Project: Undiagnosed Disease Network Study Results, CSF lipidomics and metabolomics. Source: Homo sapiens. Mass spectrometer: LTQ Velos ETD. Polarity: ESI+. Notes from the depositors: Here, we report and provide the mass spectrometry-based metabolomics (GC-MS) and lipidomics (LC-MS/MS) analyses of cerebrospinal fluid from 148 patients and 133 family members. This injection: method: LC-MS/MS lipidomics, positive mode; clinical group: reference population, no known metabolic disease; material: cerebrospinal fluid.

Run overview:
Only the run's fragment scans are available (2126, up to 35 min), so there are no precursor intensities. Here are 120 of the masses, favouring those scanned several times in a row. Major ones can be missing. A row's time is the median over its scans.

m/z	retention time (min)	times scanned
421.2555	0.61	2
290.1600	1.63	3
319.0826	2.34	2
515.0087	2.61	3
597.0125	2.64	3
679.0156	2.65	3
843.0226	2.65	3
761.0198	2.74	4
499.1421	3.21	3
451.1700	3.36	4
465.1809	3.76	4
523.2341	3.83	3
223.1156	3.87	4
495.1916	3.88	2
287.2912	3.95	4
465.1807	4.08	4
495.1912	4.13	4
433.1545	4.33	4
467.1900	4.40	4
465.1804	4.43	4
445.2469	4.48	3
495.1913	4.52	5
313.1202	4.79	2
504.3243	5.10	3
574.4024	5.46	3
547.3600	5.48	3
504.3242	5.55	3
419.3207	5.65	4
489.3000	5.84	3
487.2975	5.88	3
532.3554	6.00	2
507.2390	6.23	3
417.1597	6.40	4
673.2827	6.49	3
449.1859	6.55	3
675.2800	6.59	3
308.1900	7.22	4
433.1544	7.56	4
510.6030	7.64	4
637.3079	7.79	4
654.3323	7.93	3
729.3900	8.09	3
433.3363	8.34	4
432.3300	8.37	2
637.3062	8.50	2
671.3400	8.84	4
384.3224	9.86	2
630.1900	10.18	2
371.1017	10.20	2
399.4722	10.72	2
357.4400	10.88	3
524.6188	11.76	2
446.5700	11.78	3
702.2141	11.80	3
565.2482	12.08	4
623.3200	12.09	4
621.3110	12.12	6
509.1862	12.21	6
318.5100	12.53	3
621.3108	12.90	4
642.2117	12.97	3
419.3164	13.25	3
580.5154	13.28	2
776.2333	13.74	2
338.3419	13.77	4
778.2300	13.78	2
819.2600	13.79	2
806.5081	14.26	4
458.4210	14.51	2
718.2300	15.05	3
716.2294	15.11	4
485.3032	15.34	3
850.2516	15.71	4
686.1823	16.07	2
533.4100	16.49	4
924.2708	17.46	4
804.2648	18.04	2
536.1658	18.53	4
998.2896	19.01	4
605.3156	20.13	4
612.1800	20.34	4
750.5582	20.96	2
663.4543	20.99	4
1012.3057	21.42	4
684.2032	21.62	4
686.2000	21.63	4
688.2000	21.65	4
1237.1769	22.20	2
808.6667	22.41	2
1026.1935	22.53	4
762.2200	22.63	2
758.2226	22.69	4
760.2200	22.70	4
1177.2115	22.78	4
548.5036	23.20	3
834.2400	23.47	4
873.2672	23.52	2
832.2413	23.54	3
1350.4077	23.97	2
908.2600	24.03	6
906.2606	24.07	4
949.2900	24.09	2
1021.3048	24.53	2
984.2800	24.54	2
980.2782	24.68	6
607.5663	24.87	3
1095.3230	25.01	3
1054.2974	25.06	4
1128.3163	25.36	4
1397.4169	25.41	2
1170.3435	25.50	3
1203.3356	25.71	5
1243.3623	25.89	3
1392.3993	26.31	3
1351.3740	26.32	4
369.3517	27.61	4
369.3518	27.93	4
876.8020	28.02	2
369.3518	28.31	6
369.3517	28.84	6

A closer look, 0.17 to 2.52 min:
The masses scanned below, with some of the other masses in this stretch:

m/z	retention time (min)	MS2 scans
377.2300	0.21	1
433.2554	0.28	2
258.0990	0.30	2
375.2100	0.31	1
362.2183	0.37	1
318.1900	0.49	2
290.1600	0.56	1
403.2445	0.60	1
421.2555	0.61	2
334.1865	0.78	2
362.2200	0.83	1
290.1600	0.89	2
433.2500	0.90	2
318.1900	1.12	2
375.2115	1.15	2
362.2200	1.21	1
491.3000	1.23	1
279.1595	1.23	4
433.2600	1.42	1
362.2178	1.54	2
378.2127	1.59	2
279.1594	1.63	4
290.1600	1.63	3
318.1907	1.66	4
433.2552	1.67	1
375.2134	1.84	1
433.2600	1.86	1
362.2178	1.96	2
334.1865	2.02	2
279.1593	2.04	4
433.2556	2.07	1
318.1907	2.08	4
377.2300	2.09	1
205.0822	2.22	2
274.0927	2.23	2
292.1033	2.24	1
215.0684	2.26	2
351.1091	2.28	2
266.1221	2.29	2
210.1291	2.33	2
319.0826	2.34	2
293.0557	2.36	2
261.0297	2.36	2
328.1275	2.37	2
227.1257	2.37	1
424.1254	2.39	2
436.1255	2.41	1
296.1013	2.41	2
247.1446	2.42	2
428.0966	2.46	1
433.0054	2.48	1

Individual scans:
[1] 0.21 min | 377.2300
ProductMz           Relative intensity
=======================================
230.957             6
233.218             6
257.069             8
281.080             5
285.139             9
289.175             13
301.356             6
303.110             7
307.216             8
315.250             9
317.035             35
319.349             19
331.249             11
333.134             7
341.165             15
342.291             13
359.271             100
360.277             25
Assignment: Ion formula probably C20H34NaO5+. A better scan would help confirm this. Some main peaks are unassigned, so the spectrum may be mixed.

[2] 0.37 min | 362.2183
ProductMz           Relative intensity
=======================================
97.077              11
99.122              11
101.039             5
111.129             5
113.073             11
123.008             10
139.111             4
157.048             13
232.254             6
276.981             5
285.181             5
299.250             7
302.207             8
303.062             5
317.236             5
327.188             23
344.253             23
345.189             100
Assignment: Fragments with one fitting formula: 101.039 C8H5+, 97.077 C5H9N2+. Formula: undetermined. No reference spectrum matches.

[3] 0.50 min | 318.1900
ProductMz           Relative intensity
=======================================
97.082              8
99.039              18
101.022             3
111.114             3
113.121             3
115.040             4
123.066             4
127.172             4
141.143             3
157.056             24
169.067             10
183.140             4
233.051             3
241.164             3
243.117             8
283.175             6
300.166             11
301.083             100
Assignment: Composition C15H28NO6+; not identified further. A better scan would help confirm this. Some main peaks are unassigned, so the spectrum may be mixed.

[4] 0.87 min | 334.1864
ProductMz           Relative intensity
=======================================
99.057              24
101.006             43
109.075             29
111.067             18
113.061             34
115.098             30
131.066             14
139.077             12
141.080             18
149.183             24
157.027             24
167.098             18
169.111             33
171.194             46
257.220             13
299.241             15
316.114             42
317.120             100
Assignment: Fragments with one fitting formula: 115.098 C4H11N4+, 113.061 C6H9O2+. Formula: undetermined. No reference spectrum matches.

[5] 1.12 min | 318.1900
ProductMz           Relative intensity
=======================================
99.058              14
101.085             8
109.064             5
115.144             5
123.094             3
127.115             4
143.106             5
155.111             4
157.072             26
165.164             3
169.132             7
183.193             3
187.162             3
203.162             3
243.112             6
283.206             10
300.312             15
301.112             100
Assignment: Composition C15H28NO6+; not identified further. A better scan would help confirm this. Some main peaks are unassigned, so the spectrum may be mixed.

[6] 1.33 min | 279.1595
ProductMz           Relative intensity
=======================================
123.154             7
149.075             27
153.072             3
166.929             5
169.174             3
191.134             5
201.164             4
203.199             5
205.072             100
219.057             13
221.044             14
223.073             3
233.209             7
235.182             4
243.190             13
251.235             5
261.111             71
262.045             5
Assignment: Composition C16H23O4+; not identified further. A better scan would help confirm this. Some main peaks are unassigned, so the spectrum may be mixed.

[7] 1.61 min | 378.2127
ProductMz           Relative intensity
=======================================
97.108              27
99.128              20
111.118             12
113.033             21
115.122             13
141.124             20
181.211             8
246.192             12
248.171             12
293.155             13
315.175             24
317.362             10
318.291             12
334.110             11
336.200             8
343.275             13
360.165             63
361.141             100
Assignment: Ion formula probably C17H32NO8+. A better scan would help confirm this. Some main peaks are unassigned, so the spectrum may be mixed.

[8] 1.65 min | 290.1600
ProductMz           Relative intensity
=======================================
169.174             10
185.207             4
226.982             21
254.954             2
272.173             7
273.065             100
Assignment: Composition C13H24NO6+; not identified further. A better scan would help confirm this. Some main peaks are unassigned, so the spectrum may be mixed.

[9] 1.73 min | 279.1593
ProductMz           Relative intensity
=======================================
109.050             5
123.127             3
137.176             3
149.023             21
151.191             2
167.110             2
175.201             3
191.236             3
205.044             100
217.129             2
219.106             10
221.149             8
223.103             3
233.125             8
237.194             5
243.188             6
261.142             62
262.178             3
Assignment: Composition C16H23O4+; not identified further. A better scan would help confirm this. Some main peaks are unassigned, so the spectrum may be mixed.

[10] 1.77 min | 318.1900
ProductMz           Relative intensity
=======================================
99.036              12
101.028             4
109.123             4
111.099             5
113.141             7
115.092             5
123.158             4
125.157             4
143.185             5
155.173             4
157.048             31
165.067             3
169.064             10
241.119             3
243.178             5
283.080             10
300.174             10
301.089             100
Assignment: Composition C15H28NO6+; not identified further. A better scan would help confirm this. Some main peaks are unassigned, so the spectrum may be mixed.

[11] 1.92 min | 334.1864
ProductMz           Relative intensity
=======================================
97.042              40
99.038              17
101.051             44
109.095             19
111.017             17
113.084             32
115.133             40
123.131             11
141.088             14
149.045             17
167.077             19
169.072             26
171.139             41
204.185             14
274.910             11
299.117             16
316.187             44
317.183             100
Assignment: Ion formula probably C15H28NO7+. A better scan would help confirm this.

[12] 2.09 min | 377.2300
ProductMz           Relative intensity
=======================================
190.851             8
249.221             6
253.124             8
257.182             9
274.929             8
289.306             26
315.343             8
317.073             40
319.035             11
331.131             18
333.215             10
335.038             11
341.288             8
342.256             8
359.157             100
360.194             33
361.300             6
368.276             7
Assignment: Ion formula probably C20H34NaO5+. A better scan would help confirm this. Some main peaks are unassigned, so the spectrum may be mixed.

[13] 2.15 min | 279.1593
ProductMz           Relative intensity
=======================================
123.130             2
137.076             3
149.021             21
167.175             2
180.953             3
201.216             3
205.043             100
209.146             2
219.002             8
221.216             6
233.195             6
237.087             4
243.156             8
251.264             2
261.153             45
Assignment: Ion formula probably C16H23O4+. Some main peaks are unassigned, so the spectrum may be mixed.

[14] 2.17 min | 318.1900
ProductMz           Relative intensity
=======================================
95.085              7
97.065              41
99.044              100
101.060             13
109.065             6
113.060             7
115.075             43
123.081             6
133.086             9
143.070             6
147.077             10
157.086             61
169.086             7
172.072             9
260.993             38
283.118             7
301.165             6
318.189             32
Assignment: C15H28NO6+; most likely C15H24O6 as [M+NH4]+. No structure assigned. Estimated probability 0.90.
Fragment ions:
m/z 95.085 C7H11+
m/z 97.065 C6H9O+
m/z 99.044 C5H7O2+
m/z 101.060 C5H9O2+
m/z 109.065 C7H9O+
m/z 113.060 C6H9O2+
m/z 115.075 C6H11O2+
m/z 123.081 C8H11O+
m/z 133.086 C6H13O3+
m/z 143.070 C7H11O3+
m/z 157.086 C8H13O3+
m/z 169.086 C9H13O3+
m/z 301.165 C15H25O6+
m/z 318.189 C15H28NO6+ precursor

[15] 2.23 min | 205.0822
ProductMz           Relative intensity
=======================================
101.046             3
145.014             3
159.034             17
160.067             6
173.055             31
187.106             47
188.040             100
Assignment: Composition C7H13N2O5+; not identified further. A better scan would help confirm this. Some main peaks are unassigned, so the spectrum may be mixed.

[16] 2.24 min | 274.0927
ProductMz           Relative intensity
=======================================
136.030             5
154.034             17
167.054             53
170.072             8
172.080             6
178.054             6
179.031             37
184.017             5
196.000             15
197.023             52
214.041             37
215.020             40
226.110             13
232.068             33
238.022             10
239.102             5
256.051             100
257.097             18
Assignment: Composition C11H16NO7+; not identified further. A better scan would help confirm this. Some main peaks are unassigned, so the spectrum may be mixed.

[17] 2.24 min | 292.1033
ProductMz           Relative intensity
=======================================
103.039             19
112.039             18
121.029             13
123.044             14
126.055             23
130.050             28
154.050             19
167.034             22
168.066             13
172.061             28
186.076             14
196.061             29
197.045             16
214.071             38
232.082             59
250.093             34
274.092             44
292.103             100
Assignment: Composition C11H18NO8+; not identified further. Estimated probability 1.00.
Fragment ions:
m/z 103.039 C4H7O3+
m/z 112.039 C5H6NO2+
m/z 121.029 C7H5O2+
m/z 123.044 C7H7O2+
m/z 126.055 C6H8NO2+
m/z 130.050 C5H8NO3+
m/z 154.050 C7H8NO3+
m/z 167.034 C8H7O4+
m/z 168.066 C8H10NO3+
m/z 172.061 C7H10NO4+
m/z 186.076 C8H12NO4+
m/z 196.061 C9H10NO4+
m/z 197.045 C9H9O5+
m/z 214.071 C9H12NO5+
m/z 232.082 C9H14NO6+
m/z 250.093 C9H16NO7+
m/z 274.092 C11H16NO7+
m/z 292.103 C11H18NO8+ precursor

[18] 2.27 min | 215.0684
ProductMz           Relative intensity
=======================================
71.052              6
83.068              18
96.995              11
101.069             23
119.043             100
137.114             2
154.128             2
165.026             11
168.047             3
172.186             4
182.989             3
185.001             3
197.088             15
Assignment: Ion formula probably C11H12NaO3+. A better scan would help confirm this. Some main peaks are unassigned, so the spectrum may be mixed.

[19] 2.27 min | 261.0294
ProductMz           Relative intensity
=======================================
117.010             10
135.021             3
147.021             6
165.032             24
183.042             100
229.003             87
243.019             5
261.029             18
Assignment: Likely metal adduct ion. Estimated probability 0.72.

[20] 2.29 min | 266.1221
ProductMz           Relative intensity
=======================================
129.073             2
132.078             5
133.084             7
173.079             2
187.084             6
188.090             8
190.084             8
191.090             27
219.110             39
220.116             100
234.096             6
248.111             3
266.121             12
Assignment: Mass differences fit CH2O2 to 220.116, C2H5NO2 to 191.090. Formula: undetermined. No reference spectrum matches.

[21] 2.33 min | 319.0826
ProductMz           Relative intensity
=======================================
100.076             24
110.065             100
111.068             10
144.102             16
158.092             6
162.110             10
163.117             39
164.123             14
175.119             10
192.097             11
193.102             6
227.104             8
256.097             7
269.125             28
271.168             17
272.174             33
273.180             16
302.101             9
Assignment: Fragments with one fitting formula: 158.092 C6H12N3O2+, 144.102 C7H14NO2+. Formula: undetermined. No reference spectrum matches.

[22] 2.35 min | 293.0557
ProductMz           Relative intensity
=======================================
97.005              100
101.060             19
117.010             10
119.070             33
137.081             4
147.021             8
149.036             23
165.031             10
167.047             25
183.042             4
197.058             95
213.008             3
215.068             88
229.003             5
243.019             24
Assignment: Fragments with one fitting formula: 119.070 C5H11O3+, 101.060 C5H9O2+. Formula candidates: C7H19O8P2+, score 0.24; C12H15NaO5P+, score 0.09. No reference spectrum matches.

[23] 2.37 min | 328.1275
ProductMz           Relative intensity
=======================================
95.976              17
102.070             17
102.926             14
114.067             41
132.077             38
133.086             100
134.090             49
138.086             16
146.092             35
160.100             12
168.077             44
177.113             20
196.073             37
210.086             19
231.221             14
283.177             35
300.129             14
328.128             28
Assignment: Fragments with one fitting formula: 146.092 C5H12N3O2+, 133.086 C6H13O3+. Commonly read as 133.086 (polyethylene glycol unit), though other structures fit. Formula: undetermined. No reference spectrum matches.

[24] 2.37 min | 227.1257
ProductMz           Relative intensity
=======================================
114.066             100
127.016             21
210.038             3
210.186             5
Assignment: The ion at 114.066 would be the monomer if this is a proton-bound dimer. Fragments with one fitting formula: 114.066 C4H8N3O+. Formula candidates: C8H15N6O2+, score 0.11. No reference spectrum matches.

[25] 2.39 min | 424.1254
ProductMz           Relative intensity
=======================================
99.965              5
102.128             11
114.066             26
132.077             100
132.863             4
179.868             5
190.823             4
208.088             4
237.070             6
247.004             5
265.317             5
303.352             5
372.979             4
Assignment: Fragments with one fitting formula: 114.066 C4H8N3O+, 102.128 C6H16N+. Formula candidates: C20H18N5O6+, score 0.19. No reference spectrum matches.

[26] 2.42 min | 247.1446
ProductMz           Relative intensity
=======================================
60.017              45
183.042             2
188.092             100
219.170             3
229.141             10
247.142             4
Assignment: Composition C14H19N2O2+; not identified further. A better scan would help confirm this. Some main peaks are unassigned, so the spectrum may be mixed.

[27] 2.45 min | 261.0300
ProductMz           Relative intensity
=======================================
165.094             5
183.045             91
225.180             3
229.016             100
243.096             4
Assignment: Likely metal adduct ion. A better scan would help confirm this. Estimated probability 0.66.

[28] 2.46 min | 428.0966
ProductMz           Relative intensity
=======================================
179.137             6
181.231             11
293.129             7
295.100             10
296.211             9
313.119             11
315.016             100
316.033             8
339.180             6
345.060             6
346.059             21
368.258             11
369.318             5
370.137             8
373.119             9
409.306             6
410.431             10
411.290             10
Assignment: Ion formula probably C21H23BrN3O2+. A better scan would help confirm this.

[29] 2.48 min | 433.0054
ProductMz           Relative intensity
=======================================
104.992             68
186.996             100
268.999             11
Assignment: Reads as salt cluster ion (C10H15O10Na6+). Estimated probability 0.87.

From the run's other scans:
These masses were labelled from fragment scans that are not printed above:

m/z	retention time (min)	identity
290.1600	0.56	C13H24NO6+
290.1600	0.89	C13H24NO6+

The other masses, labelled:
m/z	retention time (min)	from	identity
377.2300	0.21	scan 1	tentatively C20H34NaO5+ (the spectrum may be mixed)
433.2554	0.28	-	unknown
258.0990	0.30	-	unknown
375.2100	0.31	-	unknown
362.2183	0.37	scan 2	unknown
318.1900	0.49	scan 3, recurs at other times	probably C15H28NO6+ (the spectrum may be mixed) (perhaps background, or a peak's tail)
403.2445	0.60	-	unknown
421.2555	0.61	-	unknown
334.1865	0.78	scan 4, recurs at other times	unknown (perhaps background, or a peak's tail)
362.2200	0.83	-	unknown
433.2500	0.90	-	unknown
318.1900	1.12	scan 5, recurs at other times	probably C15H28NO6+ (the spectrum may be mixed) (perhaps background, or a peak's tail)
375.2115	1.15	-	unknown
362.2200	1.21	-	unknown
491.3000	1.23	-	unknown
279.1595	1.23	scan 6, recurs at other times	probably C16H23O4+ (the spectrum may be mixed) (perhaps background, or a peak's tail)
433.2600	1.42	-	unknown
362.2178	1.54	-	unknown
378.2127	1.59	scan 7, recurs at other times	tentatively C17H32NO8+ (the spectrum may be mixed) (perhaps background, or a peak's tail)
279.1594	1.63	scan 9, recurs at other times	probably C16H23O4+ (the spectrum may be mixed) (perhaps background, or a peak's tail)
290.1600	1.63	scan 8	probably C13H24NO6+ (the spectrum may be mixed)
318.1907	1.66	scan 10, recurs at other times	probably C15H28NO6+ (the spectrum may be mixed) (perhaps background, or a peak's tail)
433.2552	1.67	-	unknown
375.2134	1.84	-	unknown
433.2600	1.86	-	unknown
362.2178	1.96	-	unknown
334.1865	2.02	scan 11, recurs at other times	tentatively C15H28NO7+ (perhaps background, or a peak's tail)
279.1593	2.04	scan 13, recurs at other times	tentatively C16H23O4+ (the spectrum may be mixed) (perhaps background, or a peak's tail)
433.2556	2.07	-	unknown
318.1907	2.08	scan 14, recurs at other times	probably C15H24O6 [M+NH4]+ (perhaps background, or a peak's tail)
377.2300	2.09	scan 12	tentatively C20H34NaO5+ (the spectrum may be mixed)
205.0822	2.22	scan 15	probably C7H13N2O5+ (the spectrum may be mixed)
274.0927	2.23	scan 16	probably C11H16NO7+ (the spectrum may be mixed)
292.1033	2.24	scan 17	C11H18NO8+
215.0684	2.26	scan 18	tentatively C11H12NaO3+ (the spectrum may be mixed)
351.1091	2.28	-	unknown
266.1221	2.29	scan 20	unknown
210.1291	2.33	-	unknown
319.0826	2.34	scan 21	unknown
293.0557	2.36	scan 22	unknown
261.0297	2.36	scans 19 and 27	probably a metal adduct ion
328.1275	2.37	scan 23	unknown
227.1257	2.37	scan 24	unknown
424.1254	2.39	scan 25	unknown
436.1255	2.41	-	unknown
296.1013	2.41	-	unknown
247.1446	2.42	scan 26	probably C14H19N2O2+ (the spectrum may be mixed)
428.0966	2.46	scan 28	tentatively C21H23BrN3O2+
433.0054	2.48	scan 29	probably a salt cluster ion